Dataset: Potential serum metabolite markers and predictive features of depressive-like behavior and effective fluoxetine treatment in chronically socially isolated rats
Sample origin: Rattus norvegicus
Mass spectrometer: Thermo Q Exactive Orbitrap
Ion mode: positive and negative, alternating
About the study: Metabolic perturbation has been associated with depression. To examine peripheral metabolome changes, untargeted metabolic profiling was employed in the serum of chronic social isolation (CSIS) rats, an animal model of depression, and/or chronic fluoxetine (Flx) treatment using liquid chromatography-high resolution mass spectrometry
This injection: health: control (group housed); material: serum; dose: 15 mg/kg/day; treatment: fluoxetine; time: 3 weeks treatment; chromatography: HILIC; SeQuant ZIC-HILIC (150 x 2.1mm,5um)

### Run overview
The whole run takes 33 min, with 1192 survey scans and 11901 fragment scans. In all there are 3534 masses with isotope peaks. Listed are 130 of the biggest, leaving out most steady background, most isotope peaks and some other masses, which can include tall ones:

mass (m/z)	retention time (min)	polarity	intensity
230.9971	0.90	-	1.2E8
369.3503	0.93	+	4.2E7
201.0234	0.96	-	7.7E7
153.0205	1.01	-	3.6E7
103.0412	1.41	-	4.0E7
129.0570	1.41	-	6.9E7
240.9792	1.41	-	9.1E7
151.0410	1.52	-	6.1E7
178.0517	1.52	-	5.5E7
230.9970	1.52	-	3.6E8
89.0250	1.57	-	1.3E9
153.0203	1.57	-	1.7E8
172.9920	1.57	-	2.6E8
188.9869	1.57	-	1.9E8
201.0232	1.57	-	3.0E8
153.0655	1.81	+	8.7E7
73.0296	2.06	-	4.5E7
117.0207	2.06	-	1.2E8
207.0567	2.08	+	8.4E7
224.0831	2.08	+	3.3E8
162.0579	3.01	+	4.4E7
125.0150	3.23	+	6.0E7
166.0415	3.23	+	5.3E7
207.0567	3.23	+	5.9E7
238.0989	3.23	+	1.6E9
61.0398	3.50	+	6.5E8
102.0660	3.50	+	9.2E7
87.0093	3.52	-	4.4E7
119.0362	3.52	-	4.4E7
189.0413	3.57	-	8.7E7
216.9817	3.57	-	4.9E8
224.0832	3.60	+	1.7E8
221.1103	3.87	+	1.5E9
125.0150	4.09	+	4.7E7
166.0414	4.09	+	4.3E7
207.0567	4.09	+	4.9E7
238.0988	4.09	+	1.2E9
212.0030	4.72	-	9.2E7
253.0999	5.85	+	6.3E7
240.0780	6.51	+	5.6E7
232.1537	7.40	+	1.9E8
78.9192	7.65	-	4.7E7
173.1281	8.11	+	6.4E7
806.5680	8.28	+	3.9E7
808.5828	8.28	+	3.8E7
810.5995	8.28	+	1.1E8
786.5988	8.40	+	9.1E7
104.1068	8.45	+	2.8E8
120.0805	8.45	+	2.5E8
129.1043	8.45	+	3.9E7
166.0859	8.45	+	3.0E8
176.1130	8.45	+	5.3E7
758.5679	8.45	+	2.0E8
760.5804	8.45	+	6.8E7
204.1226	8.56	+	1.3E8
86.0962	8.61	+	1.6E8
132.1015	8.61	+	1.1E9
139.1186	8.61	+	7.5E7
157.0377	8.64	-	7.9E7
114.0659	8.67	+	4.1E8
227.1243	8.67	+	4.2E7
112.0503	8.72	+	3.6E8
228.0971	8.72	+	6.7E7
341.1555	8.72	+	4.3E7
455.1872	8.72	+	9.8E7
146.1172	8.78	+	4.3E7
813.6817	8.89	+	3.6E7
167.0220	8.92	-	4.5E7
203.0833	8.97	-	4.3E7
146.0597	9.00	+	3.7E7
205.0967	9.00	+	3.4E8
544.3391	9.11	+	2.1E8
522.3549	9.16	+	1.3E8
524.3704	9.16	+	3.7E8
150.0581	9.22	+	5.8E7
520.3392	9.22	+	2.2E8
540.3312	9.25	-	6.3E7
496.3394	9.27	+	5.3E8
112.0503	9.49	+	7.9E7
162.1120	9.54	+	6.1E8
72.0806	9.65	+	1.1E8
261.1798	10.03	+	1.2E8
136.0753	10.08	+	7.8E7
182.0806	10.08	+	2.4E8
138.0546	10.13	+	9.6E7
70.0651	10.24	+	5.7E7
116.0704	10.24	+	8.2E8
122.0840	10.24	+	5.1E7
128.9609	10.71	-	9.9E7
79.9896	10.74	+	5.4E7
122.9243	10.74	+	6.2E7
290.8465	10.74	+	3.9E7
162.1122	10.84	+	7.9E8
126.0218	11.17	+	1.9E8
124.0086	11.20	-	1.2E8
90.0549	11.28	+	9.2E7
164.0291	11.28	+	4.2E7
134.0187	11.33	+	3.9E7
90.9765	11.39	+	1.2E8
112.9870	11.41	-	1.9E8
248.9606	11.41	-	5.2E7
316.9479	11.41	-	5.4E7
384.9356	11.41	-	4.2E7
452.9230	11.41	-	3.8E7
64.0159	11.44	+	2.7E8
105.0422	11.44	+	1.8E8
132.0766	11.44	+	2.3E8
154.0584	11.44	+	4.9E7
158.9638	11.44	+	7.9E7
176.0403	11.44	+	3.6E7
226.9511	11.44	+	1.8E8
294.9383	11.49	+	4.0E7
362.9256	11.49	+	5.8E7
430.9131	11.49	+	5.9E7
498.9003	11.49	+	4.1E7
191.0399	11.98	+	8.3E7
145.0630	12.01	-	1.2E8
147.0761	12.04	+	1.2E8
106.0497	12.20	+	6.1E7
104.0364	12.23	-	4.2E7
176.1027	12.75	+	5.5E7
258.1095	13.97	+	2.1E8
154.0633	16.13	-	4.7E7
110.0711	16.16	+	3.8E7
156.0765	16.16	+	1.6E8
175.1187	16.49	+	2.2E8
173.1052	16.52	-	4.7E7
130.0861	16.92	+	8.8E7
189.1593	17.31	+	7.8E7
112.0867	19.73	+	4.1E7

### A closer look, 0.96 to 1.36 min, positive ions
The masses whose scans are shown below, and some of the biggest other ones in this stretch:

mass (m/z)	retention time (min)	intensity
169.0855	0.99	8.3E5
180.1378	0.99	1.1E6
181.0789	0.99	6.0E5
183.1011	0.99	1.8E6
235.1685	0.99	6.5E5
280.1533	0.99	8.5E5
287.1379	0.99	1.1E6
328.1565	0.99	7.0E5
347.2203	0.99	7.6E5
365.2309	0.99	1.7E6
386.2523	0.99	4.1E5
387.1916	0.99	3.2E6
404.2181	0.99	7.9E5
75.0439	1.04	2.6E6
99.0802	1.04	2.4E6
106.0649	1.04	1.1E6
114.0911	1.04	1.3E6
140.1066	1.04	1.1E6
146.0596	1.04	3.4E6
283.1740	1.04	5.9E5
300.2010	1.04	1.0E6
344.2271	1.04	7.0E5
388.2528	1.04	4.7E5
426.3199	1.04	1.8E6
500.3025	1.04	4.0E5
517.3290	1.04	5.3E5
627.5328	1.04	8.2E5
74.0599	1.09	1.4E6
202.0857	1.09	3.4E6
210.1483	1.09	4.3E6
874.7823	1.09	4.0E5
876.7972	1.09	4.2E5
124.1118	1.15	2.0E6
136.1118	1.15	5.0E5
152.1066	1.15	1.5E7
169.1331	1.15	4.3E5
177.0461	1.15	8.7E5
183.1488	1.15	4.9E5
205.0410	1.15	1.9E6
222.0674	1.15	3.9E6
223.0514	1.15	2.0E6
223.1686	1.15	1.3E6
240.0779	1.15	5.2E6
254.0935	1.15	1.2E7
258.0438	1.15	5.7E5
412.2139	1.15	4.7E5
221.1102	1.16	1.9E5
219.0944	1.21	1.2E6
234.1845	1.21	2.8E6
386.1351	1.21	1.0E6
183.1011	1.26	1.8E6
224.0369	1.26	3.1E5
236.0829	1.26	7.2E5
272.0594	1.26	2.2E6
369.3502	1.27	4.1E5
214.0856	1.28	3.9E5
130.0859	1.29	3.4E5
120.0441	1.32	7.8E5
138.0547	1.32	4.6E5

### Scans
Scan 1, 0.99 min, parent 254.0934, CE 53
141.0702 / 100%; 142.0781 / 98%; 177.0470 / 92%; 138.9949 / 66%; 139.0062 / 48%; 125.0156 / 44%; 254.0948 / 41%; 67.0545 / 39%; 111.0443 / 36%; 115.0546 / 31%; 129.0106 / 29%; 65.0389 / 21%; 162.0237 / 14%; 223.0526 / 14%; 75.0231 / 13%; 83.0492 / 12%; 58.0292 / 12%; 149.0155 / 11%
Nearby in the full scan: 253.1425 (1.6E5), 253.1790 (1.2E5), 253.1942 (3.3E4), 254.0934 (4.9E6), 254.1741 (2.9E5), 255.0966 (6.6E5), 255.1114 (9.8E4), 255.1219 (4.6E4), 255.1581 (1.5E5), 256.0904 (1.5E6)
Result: Ion C13H17ClNO2+, likely [M+H]+ of C13H16ClNO2; structure open.
Peak formulas, by exact mass:
254.0948 precursor
223.0526 C12H12ClO2+
177.0470 C11H10Cl+
162.0237 C10H7Cl+•
149.0155 C9H6Cl+
142.0781 C11H10+•
141.0702 C11H9+
138.9949 C7H4ClO+
129.0106 C6H6ClO+
125.0156 C7H6Cl+
115.0546 C9H7+
111.0443 C6H7O2+
83.0492 C5H7O+
67.0545 C5H7+
65.0389 C5H5+
58.0292 C2H4NO+
Candidates for C13H16ClNO2 [M+H]+, with the chance of each:
Cyclohexanone, 2-(2-chlorophenyl)-6-hydroxy-2-(methylamino), CNC1(c2ccccc2Cl)CCCC(O)C1=O, p=0.35
CNC1(c2ccccc2Cl)CCC(O)CC1=O, p=0.12
none of these, p=0.53

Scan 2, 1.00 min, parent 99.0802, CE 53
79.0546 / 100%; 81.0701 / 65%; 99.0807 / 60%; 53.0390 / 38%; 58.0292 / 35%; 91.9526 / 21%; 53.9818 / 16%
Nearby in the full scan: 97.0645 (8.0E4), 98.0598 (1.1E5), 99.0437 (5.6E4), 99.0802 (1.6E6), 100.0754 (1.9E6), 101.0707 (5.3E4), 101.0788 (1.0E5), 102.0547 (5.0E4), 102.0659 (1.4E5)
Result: Ion C6H11O+, likely [M+H]+ of C6H10O; structure open.

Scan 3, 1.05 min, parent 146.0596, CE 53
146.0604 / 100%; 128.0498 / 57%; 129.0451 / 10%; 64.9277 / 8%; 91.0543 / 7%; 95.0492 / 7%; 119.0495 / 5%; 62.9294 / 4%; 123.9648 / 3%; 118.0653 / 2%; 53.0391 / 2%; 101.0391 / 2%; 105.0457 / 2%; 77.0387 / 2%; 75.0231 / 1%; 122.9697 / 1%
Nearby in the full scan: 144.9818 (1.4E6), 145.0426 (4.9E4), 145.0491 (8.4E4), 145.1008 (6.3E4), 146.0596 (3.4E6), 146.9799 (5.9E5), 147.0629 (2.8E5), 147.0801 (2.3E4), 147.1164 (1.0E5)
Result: Composition C9H8NO+; not identified further. Likely class: Isoquinolines and derivatives. Possibly formed in the source.
Peak formulas, by exact mass:
146.0604 precursor
128.0498 C9H6N+
119.0495 C8H7O+
91.0543 C7H7+

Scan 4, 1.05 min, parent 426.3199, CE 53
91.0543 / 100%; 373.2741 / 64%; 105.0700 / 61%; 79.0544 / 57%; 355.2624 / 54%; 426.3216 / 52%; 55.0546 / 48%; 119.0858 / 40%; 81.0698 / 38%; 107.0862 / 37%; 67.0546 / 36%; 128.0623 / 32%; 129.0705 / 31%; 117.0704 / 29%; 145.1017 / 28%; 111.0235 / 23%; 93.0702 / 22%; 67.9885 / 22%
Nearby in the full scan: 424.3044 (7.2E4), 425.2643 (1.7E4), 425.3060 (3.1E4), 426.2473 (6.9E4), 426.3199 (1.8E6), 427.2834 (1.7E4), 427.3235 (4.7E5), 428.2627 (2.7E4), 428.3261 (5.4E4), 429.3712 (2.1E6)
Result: Likely cholic acid, CC(CCC(=O)O)C1CCC2C3C(O)CC4CC(O)CCC4(C)C3CC(O)C12C or a close isomer (C24H40O5, [M+NH4]+). Likely class: Steroids and steroid derivatives.
Peak formulas, by exact mass:
426.3216 precursor
373.2741 C24H37O3+
145.1017 C11H13+
129.0705 C10H9+
128.0623 C10H8+•
119.0858 C9H11+
117.0704 C9H9+
107.0862 C8H11+
105.0700 C8H9+
93.0702 C7H9+
91.0543 C7H7+
81.0698 C6H9+
79.0544 C6H7+
67.9885 C3O2+•
67.0546 C5H7+
55.0546 C4H7+
Candidates for C24H40O5 [M+NH4]+, with the chance of each:
cholic acid, CC(CCC(=O)O)C1CCC2C3C(O)CC4CC(O)CCC4(C)C3CC(O)C12C, p=0.07
avicholic acid, CC(CCC(=O)O)C1C(O)CC2C3C(O)CC4CC(O)CCC4(C)C3CCC21C, p=0.05
6a,12a-Dihydroxylithocholic acid, CC(CCC(=O)O)C1CCC2C3CC(O)C4CC(O)CCC4(C)C3CC(O)C12C, p=0.04
none of these, p=0.84

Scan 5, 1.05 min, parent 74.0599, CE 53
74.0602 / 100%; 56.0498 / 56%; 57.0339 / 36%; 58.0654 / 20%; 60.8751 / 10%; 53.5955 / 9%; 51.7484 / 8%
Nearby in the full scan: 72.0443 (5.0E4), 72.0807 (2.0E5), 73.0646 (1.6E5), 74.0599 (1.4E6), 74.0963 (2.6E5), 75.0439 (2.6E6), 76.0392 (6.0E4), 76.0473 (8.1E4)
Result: Ion C3H8NO+, likely [M+H]+ of C3H7NO; structure open.
Peak formulas, by exact mass:
74.0602 precursor
57.0339 C3H5O+
56.0498 C3H6N+

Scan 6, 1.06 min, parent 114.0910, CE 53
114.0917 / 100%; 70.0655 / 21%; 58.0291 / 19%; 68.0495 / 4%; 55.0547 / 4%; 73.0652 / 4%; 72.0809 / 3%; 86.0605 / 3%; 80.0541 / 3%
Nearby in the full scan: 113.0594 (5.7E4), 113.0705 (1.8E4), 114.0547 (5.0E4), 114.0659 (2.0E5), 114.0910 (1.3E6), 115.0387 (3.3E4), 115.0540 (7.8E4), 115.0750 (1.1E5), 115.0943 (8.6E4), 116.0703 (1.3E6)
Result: Composition C6H12NO+; not identified further.
Peak formulas, by exact mass:
114.0917 precursor
86.0605 C4H8NO+
73.0652 C4H9O+
72.0809 C4H10N+
70.0655 C4H8N+
68.0495 C4H6N+
58.0291 C2H4NO+
55.0547 C4H7+

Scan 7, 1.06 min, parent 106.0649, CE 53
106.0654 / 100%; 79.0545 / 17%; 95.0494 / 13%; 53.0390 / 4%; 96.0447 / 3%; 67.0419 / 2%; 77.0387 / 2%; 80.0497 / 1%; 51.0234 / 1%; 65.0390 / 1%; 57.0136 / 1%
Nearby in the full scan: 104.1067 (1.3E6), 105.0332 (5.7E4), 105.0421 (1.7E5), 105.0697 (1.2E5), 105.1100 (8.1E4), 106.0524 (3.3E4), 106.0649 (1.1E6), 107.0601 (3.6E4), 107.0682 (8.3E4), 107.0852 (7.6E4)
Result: Ion C7H8N+, likely [M+H]+ of C7H7N; structure open.
Peak formulas, by exact mass:
106.0654 precursor
80.0497 C5H6N+
79.0545 C6H7+
77.0387 C6H5+
65.0390 C5H5+
53.0390 C4H5+
51.0234 C4H3+

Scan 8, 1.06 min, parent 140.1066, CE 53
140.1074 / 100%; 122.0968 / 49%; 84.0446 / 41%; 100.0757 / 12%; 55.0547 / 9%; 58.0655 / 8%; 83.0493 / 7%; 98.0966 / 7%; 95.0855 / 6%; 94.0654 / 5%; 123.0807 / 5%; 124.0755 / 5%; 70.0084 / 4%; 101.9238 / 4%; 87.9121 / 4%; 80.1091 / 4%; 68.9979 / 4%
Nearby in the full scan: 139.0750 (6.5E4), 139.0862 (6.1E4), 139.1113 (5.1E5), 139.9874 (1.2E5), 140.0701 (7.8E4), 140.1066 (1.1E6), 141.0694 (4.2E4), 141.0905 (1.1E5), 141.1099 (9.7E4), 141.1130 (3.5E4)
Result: Composition C8H14NO+; not identified further.
Peak formulas, by exact mass:
140.1074 precursor
124.0755 C7H10NO+
123.0807 C8H11O+
122.0968 C8H12N+
100.0757 C5H10NO+
98.0966 C6H12N+
95.0855 C7H11+
94.0654 C6H8N+
84.0446 C4H6NO+
83.0493 C5H7O+
58.0655 C3H8N+
55.0547 C4H7+

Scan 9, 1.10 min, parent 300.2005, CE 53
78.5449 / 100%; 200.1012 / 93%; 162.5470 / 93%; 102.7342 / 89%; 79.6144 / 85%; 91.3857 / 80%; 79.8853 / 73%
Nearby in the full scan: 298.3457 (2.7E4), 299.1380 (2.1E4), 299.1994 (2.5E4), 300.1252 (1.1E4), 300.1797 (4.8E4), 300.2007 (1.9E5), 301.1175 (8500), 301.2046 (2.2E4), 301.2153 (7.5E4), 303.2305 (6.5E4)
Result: Ion formula probably C12H30NO7+. A better scan would help confirm this. Much of the strong signal is not assigned to this ion.

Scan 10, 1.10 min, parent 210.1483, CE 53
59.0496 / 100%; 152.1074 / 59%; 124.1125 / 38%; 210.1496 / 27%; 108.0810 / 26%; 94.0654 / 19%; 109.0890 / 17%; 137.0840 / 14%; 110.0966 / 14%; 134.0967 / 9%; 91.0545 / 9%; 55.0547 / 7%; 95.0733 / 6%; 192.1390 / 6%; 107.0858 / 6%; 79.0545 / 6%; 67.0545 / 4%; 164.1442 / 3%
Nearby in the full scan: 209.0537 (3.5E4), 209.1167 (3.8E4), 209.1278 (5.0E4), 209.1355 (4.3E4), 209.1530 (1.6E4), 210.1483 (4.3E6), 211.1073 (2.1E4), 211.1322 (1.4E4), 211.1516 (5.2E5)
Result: Composition C12H20NO2+; not identified further.
Peak formulas, by exact mass:
210.1496 precursor
192.1390 C12H18NO+
152.1074 C9H14NO+
137.0840 C8H11NO+•
134.0967 C9H12N+
124.1125 C8H14N+
110.0966 C7H12N+
108.0810 C7H10N+
107.0858 C8H11+
94.0654 C6H8N+
91.0545 C7H7+
79.0545 C6H7+
59.0496 C3H7O+
55.0547 C4H7+

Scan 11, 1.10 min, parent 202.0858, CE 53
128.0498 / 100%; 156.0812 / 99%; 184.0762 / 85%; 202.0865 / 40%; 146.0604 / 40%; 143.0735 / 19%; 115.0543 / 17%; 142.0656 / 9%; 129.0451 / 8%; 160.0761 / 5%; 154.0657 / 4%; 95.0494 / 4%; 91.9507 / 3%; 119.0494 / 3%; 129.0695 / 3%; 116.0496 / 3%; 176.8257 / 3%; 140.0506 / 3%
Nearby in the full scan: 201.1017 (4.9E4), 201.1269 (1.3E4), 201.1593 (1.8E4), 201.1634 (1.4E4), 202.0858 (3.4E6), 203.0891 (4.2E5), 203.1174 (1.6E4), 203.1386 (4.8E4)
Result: Best formula C12H11NO2 as [M+H]+; not identified further.
Peak formulas, by exact mass:
202.0865 precursor
184.0762 C12H10NO+
160.0761 C10H10NO+
156.0812 C11H10N+
154.0657 C11H8N+
146.0604 C9H8NO+
143.0735 C10H9N+•
142.0656 C10H8N+
128.0498 C9H6N+
115.0543 C9H7+
95.0494 C6H7O+

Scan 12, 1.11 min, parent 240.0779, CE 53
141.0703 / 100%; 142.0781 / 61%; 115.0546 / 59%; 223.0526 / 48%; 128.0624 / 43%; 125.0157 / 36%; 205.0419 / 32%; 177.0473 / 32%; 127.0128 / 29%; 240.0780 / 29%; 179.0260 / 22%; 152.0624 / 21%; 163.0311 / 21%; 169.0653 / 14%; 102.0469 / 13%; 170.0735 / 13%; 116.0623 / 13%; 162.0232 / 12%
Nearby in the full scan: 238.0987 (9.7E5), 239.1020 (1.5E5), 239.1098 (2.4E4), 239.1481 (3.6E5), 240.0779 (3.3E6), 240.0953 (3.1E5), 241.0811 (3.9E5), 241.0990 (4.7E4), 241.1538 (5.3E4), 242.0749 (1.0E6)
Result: Composition C12H15ClNO2+; not identified further. Likely class: Benzene and substituted derivatives.
Peak formulas, by exact mass:
240.0780 precursor
223.0526 C12H12ClO2+
205.0419 C12H10ClO+
179.0260 C10H8ClO+
177.0473 C11H10Cl+
170.0735 C9H13ClN+
169.0653 C9H12ClN+•
163.0311 C10H8Cl+
162.0232 C10H7Cl+•
152.0624 C12H8+•
142.0781 C11H10+•
141.0703 C11H9+
128.0624 C10H8+•
125.0157 C7H6Cl+
116.0623 C9H8+•
115.0546 C9H7+
102.0469 C8H6+•

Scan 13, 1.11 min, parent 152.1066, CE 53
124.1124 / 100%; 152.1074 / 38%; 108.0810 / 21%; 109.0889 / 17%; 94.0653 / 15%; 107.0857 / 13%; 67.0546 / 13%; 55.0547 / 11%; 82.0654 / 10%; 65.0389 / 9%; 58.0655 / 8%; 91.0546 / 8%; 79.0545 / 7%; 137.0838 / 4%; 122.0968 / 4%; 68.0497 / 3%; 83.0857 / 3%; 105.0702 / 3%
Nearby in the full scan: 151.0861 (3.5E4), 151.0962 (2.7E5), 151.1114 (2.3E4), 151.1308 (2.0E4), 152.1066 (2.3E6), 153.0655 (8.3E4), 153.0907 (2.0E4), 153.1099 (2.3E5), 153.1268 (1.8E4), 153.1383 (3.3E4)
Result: Composition C9H14NO+; not identified further.
Peak formulas, by exact mass:
152.1074 precursor
124.1124 C8H14N+
108.0810 C7H10N+
107.0857 C8H11+
94.0653 C6H8N+
91.0546 C7H7+
82.0654 C5H8N+
79.0545 C6H7+
67.0546 C5H7+
65.0389 C5H5+
58.0655 C3H8N+
55.0547 C4H7+

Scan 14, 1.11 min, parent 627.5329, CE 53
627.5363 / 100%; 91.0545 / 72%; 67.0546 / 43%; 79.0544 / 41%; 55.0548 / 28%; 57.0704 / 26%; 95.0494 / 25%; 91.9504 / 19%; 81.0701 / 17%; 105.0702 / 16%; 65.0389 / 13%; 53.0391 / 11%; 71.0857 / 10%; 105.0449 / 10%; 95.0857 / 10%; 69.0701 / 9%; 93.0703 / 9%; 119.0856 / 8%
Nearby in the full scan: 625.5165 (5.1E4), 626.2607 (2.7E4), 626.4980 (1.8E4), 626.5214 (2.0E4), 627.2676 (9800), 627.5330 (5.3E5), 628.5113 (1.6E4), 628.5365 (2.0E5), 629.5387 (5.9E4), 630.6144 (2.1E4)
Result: The ion is best explained as C41H71O4+.
Peak formulas, by exact mass:
627.5363 precursor
119.0856 C9H11+
105.0702 C8H9+
95.0857 C7H11+
95.0494 C6H7O+
93.0703 C7H9+
91.0545 C7H7+
81.0701 C6H9+
79.0544 C6H7+
71.0857 C5H11+
69.0701 C5H9+
67.0546 C5H7+
65.0389 C5H5+
57.0704 C4H9+
55.0548 C4H7+
53.0391 C4H5+

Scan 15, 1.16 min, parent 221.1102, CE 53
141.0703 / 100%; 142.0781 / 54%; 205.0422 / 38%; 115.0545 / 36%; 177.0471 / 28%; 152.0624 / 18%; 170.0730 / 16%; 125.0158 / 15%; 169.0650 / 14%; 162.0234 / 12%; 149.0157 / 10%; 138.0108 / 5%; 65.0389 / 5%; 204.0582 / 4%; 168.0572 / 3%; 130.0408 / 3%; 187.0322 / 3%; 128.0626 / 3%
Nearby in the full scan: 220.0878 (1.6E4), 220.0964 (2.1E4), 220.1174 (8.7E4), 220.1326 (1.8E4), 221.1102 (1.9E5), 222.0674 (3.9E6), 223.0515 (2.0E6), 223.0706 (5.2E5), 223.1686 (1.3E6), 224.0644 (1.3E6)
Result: No confident match or formula.

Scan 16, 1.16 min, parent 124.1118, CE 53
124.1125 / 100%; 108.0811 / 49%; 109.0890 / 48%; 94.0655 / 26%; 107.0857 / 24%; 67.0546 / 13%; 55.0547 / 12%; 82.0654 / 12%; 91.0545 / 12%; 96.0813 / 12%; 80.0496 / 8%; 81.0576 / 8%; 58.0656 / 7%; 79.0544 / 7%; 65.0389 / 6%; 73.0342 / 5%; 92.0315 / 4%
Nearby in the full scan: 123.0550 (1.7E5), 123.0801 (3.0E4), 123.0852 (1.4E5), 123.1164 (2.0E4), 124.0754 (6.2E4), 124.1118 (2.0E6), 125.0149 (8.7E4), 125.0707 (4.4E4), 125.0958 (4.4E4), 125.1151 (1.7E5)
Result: Appears at about the same time as scan 10, which has this ion among its fragments, so it may be a piece formed before the scan. Going by this scan only: Composition C8H14N+; not identified further.
Peak formulas, by exact mass:
124.1125 precursor
108.0811 C7H10N+
107.0857 C8H11+
96.0813 C6H10N+
94.0655 C6H8N+
82.0654 C5H8N+
80.0496 C5H6N+
79.0544 C6H7+
67.0546 C5H7+
65.0389 C5H5+
58.0656 C3H8N+
55.0547 C4H7+

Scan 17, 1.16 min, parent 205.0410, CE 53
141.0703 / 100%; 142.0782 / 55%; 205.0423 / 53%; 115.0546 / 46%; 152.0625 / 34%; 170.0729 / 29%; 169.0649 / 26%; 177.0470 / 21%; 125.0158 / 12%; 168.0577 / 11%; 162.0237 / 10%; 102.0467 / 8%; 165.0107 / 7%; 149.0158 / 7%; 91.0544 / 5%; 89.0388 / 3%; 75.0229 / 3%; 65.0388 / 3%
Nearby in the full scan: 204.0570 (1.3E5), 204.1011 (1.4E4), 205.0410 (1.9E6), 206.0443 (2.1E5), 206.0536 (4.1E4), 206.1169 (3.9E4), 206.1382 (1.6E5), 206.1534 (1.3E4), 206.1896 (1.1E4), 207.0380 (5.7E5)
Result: Appears at about the same time as scan 12, and the two masses fit one molecule, C12H11ClO2, as [M+NH4]+ there and [M+H-H2O]+ here. So this ion is probably C12H10ClO+.
Peak formulas, by exact mass:
205.0423 precursor
177.0470 C11H10Cl+
170.0729 C12H10O+•
169.0649 C12H9O+
165.0107 C9H6ClO+
162.0237 C10H7Cl+•
152.0625 C12H8+•
149.0158 C9H6Cl+
142.0782 C11H10+•
141.0703 C11H9+
125.0158 C7H6Cl+
115.0546 C9H7+
91.0544 C7H7+

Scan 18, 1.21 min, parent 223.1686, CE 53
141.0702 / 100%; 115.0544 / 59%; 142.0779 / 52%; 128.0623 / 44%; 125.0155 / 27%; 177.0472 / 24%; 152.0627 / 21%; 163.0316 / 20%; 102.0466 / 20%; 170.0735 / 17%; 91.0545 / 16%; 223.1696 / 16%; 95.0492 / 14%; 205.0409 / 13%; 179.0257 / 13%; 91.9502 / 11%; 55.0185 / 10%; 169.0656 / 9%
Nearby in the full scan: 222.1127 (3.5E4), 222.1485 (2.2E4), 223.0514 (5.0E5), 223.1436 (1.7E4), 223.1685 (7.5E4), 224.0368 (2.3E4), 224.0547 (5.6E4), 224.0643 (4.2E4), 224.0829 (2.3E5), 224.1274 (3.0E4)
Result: Ion formula probably C14H23O2+. Much of the strong signal is not assigned to this ion. The spectrum may be mixed.

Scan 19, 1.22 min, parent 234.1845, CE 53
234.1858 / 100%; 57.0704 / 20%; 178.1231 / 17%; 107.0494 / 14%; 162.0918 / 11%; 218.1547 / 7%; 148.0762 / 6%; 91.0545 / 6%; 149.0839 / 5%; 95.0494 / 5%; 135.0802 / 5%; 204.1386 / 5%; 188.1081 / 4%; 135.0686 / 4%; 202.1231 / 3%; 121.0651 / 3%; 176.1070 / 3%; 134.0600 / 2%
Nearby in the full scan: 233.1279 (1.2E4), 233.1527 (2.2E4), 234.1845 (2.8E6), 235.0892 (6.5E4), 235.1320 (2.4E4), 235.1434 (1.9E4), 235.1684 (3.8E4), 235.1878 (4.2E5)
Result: Ion C15H24NO+, likely [M+H]+ of C15H23NO; structure open.
Peak formulas, by exact mass:
234.1858 precursor
218.1547 C14H20NO+
204.1386 C13H18NO+
178.1231 C11H16NO+
176.1070 C11H14NO+
162.0918 C10H12NO+
149.0839 C9H11NO+•
148.0762 C9H10NO+
135.0802 C9H11O+
135.0686 C8H9NO+•
134.0600 C8H8NO+
121.0651 C8H9O+
107.0494 C7H7O+
95.0494 C6H7O+
91.0545 C7H7+
57.0704 C4H9+
Candidates for C15H23NO [M+H]+, with the chance of each:
2,6-ditert-butyl-4-methanimidoylphenol, CC(C)(C)c1cc(C=N)cc(C(C)(C)C)c1O, p=0.14
none of these, p=0.86

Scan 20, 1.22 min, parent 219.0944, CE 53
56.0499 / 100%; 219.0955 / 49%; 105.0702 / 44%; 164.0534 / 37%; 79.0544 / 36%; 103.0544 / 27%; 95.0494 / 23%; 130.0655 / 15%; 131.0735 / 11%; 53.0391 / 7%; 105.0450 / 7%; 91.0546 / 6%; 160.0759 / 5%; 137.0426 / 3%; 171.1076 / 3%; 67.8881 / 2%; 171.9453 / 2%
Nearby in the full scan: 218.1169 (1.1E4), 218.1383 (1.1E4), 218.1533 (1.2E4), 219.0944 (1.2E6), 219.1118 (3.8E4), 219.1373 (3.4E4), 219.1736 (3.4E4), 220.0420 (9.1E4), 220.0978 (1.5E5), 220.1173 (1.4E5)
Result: Ion C12H15N2S+, likely [M+H]+ of C12H14N2S; structure open. Likely class: Benzene and substituted derivatives.
Peak formulas, by exact mass:
219.0955 precursor
164.0534 C9H10NS+
131.0735 C9H9N+•
130.0655 C9H8N+
105.0702 C8H9+
105.0450 C6H5N2+
103.0544 C8H7+
91.0546 C7H7+
79.0544 C6H7+
56.0499 C3H6N+
53.0391 C4H5+
Candidates for C12H14N2S [M+H]+, with the chance of each:
C#CCNC(=S)Nc1c(C)cccc1C (in silico), p=0.13
none of these, p=0.87

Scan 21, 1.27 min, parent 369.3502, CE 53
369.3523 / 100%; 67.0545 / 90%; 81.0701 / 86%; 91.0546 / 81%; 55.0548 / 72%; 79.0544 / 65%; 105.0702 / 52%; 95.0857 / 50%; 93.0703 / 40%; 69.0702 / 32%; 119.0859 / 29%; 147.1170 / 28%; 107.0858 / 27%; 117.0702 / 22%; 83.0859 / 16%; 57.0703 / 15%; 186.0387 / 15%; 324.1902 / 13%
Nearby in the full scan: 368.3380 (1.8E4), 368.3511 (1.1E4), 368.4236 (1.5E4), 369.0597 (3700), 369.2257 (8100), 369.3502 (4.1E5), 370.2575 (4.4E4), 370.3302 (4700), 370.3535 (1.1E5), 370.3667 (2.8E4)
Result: Composition C27H45+; not identified further.
Peak formulas, by exact mass:
369.3523 precursor
147.1170 C11H15+
119.0859 C9H11+
117.0702 C9H9+
107.0858 C8H11+
105.0702 C8H9+
95.0857 C7H11+
93.0703 C7H9+
91.0546 C7H7+
83.0859 C6H11+
81.0701 C6H9+
79.0544 C6H7+
69.0702 C5H9+
67.0545 C5H7+
57.0703 C4H9+
55.0548 C4H7+

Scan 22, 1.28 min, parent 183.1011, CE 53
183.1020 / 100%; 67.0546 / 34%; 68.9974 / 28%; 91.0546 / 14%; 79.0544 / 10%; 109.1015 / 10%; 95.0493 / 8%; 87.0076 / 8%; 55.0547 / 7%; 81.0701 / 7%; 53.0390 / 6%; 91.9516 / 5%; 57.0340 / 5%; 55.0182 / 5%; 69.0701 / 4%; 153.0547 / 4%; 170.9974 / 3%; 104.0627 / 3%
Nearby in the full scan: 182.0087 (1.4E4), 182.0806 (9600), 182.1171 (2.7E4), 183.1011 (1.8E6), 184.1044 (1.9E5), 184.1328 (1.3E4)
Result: Composition C10H15O3+; not identified further. Likely class: Pyrans.
Peak formulas, by exact mass:
183.1020 precursor
153.0547 C8H9O3+
109.1015 C8H13+
95.0493 C6H7O+
91.0546 C7H7+
87.0076 C3H3O3+
81.0701 C6H9+
79.0544 C6H7+
69.0701 C5H9+
68.9974 C3HO2+
67.0546 C5H7+
57.0340 C3H5O+
55.0547 C4H7+
55.0182 C3H3O+
53.0390 C4H5+

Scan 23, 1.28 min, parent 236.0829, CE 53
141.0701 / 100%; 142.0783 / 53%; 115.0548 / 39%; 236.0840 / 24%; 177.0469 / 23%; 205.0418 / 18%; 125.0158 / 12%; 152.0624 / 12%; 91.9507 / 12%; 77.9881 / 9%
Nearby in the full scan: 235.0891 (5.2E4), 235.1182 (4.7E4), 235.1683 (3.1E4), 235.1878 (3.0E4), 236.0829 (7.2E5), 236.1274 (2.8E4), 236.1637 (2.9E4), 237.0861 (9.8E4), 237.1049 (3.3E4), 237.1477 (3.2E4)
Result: Composition C13H15ClNO+; not identified further. Likely class: Benzene and substituted derivatives.
Peak formulas, by exact mass:
236.0840 precursor
205.0418 C12H10ClO+
177.0469 C11H10Cl+
152.0624 C12H8+•
142.0783 C11H10+•
141.0701 C11H9+
125.0158 C7H6Cl+
115.0548 C9H7+

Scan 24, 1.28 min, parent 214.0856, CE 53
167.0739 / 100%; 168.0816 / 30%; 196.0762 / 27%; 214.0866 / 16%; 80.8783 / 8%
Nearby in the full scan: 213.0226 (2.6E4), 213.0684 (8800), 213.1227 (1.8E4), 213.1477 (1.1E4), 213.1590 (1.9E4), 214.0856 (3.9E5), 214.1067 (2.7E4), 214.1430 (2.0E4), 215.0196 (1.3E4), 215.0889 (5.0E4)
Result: Ion C13H12NO2+, likely [M+H]+ of C13H11NO2; structure open.
Peak formulas, by exact mass:
214.0866 precursor
196.0762 C13H10NO+
168.0816 C12H10N+
167.0739 C12H9N+•
Candidates for C13H11NO2 [M+H]+, with the chance of each:
1-quinolin-2-ylcyclopropane-1-carboxylic acid, O=C(O)C1(c2ccc3ccccc3n2)CC1, p=0.10
N-phenylanthranilic acid, O=C(O)c1ccccc1Nc1ccccc1, p=0.08
none of these, p=0.82

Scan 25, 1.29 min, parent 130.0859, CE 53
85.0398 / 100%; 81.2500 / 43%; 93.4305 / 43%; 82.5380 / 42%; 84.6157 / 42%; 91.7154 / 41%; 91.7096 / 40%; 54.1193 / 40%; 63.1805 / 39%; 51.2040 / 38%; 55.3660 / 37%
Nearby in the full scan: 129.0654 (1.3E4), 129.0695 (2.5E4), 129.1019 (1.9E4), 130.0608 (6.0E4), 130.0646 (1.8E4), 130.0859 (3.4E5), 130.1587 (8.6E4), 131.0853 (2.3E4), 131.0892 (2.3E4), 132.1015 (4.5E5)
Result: Composition C6H12NO2+; not identified further. A better scan would help confirm this. Much of the strong signal is not assigned to this ion.

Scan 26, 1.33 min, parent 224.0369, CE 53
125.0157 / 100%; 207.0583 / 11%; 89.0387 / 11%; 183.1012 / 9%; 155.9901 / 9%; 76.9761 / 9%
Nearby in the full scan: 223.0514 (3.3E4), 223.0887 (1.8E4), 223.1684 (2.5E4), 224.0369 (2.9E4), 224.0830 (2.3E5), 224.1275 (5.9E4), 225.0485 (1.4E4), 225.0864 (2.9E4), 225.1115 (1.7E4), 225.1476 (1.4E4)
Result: Ion formula probably C10H10NO3S+. A better scan would help confirm this. Much of the strong signal is not assigned to this ion. The spectrum may be mixed.

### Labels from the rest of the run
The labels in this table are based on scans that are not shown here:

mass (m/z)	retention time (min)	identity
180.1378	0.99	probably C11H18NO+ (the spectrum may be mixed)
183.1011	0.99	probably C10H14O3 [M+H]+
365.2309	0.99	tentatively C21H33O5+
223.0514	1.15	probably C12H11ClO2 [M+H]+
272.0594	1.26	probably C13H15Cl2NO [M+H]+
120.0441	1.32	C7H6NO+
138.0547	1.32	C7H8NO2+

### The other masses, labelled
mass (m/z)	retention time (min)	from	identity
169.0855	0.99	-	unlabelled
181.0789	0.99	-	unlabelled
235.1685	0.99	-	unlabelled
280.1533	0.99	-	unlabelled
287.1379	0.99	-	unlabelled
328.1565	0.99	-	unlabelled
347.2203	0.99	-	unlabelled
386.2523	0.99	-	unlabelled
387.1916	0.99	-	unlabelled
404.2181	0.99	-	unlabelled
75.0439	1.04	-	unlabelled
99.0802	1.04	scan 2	probably C6H10O [M+H]+
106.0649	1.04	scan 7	probably C7H7N [M+H]+
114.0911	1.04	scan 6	C6H12NO+
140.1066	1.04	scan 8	C8H14NO+
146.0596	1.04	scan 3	C9H8NO+
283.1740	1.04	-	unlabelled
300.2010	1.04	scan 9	tentatively C12H30NO7+ (the spectrum may be mixed)
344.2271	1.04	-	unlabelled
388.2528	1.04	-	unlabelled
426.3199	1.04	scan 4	likely cholic acid or an isomer, C24H40O5 [M+NH4]+
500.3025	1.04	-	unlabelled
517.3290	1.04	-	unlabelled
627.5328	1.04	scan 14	C41H71O4+
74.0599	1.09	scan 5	probably C3H7NO [M+H]+
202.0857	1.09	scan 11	probably C12H11NO2 [M+H]+
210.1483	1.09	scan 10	C12H20NO2+
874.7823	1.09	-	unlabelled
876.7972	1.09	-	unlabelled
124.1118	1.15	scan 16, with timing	C8H14N+, probably an in-source fragment of the molecule that gives 210.1483 (C12H20NO2+)
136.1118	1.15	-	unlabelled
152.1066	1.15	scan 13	C9H14NO+
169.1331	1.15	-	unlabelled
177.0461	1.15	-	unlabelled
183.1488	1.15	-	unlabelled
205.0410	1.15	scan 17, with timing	probably [M+H-H2O]+ of the molecule that gives 223.0514 (C12H11ClO2)
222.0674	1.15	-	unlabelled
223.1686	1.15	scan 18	tentatively C14H23O2+ (the spectrum may be mixed)
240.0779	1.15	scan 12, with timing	probably [M+NH4]+ of the molecule that gives 223.0514 (C12H11ClO2)
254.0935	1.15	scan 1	probably C13H16ClNO2 [M+H]+
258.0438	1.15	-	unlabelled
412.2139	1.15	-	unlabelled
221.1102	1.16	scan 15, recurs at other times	unlabelled (perhaps background, or a peak's tail)
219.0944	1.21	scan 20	probably C12H14N2S [M+H]+
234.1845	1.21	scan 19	probably C15H23NO [M+H]+
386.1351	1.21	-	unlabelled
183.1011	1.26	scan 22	C10H15O3+
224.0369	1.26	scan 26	tentatively C10H10NO3S+ (the spectrum may be mixed)
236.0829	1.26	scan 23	C13H15ClNO+
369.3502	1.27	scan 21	C27H45+
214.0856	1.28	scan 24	probably C13H11NO2 [M+H]+
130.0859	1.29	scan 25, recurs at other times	probably C6H12NO2+ (the spectrum may be mixed) (perhaps background, or a peak's tail)

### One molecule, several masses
- At 1.15 min, 3 masses probably come from one molecule, C12H11ClO2: 223.0514 [M+H]+, 240.0779 [M+NH4]+ and 205.0410 [M+H-H2O]+.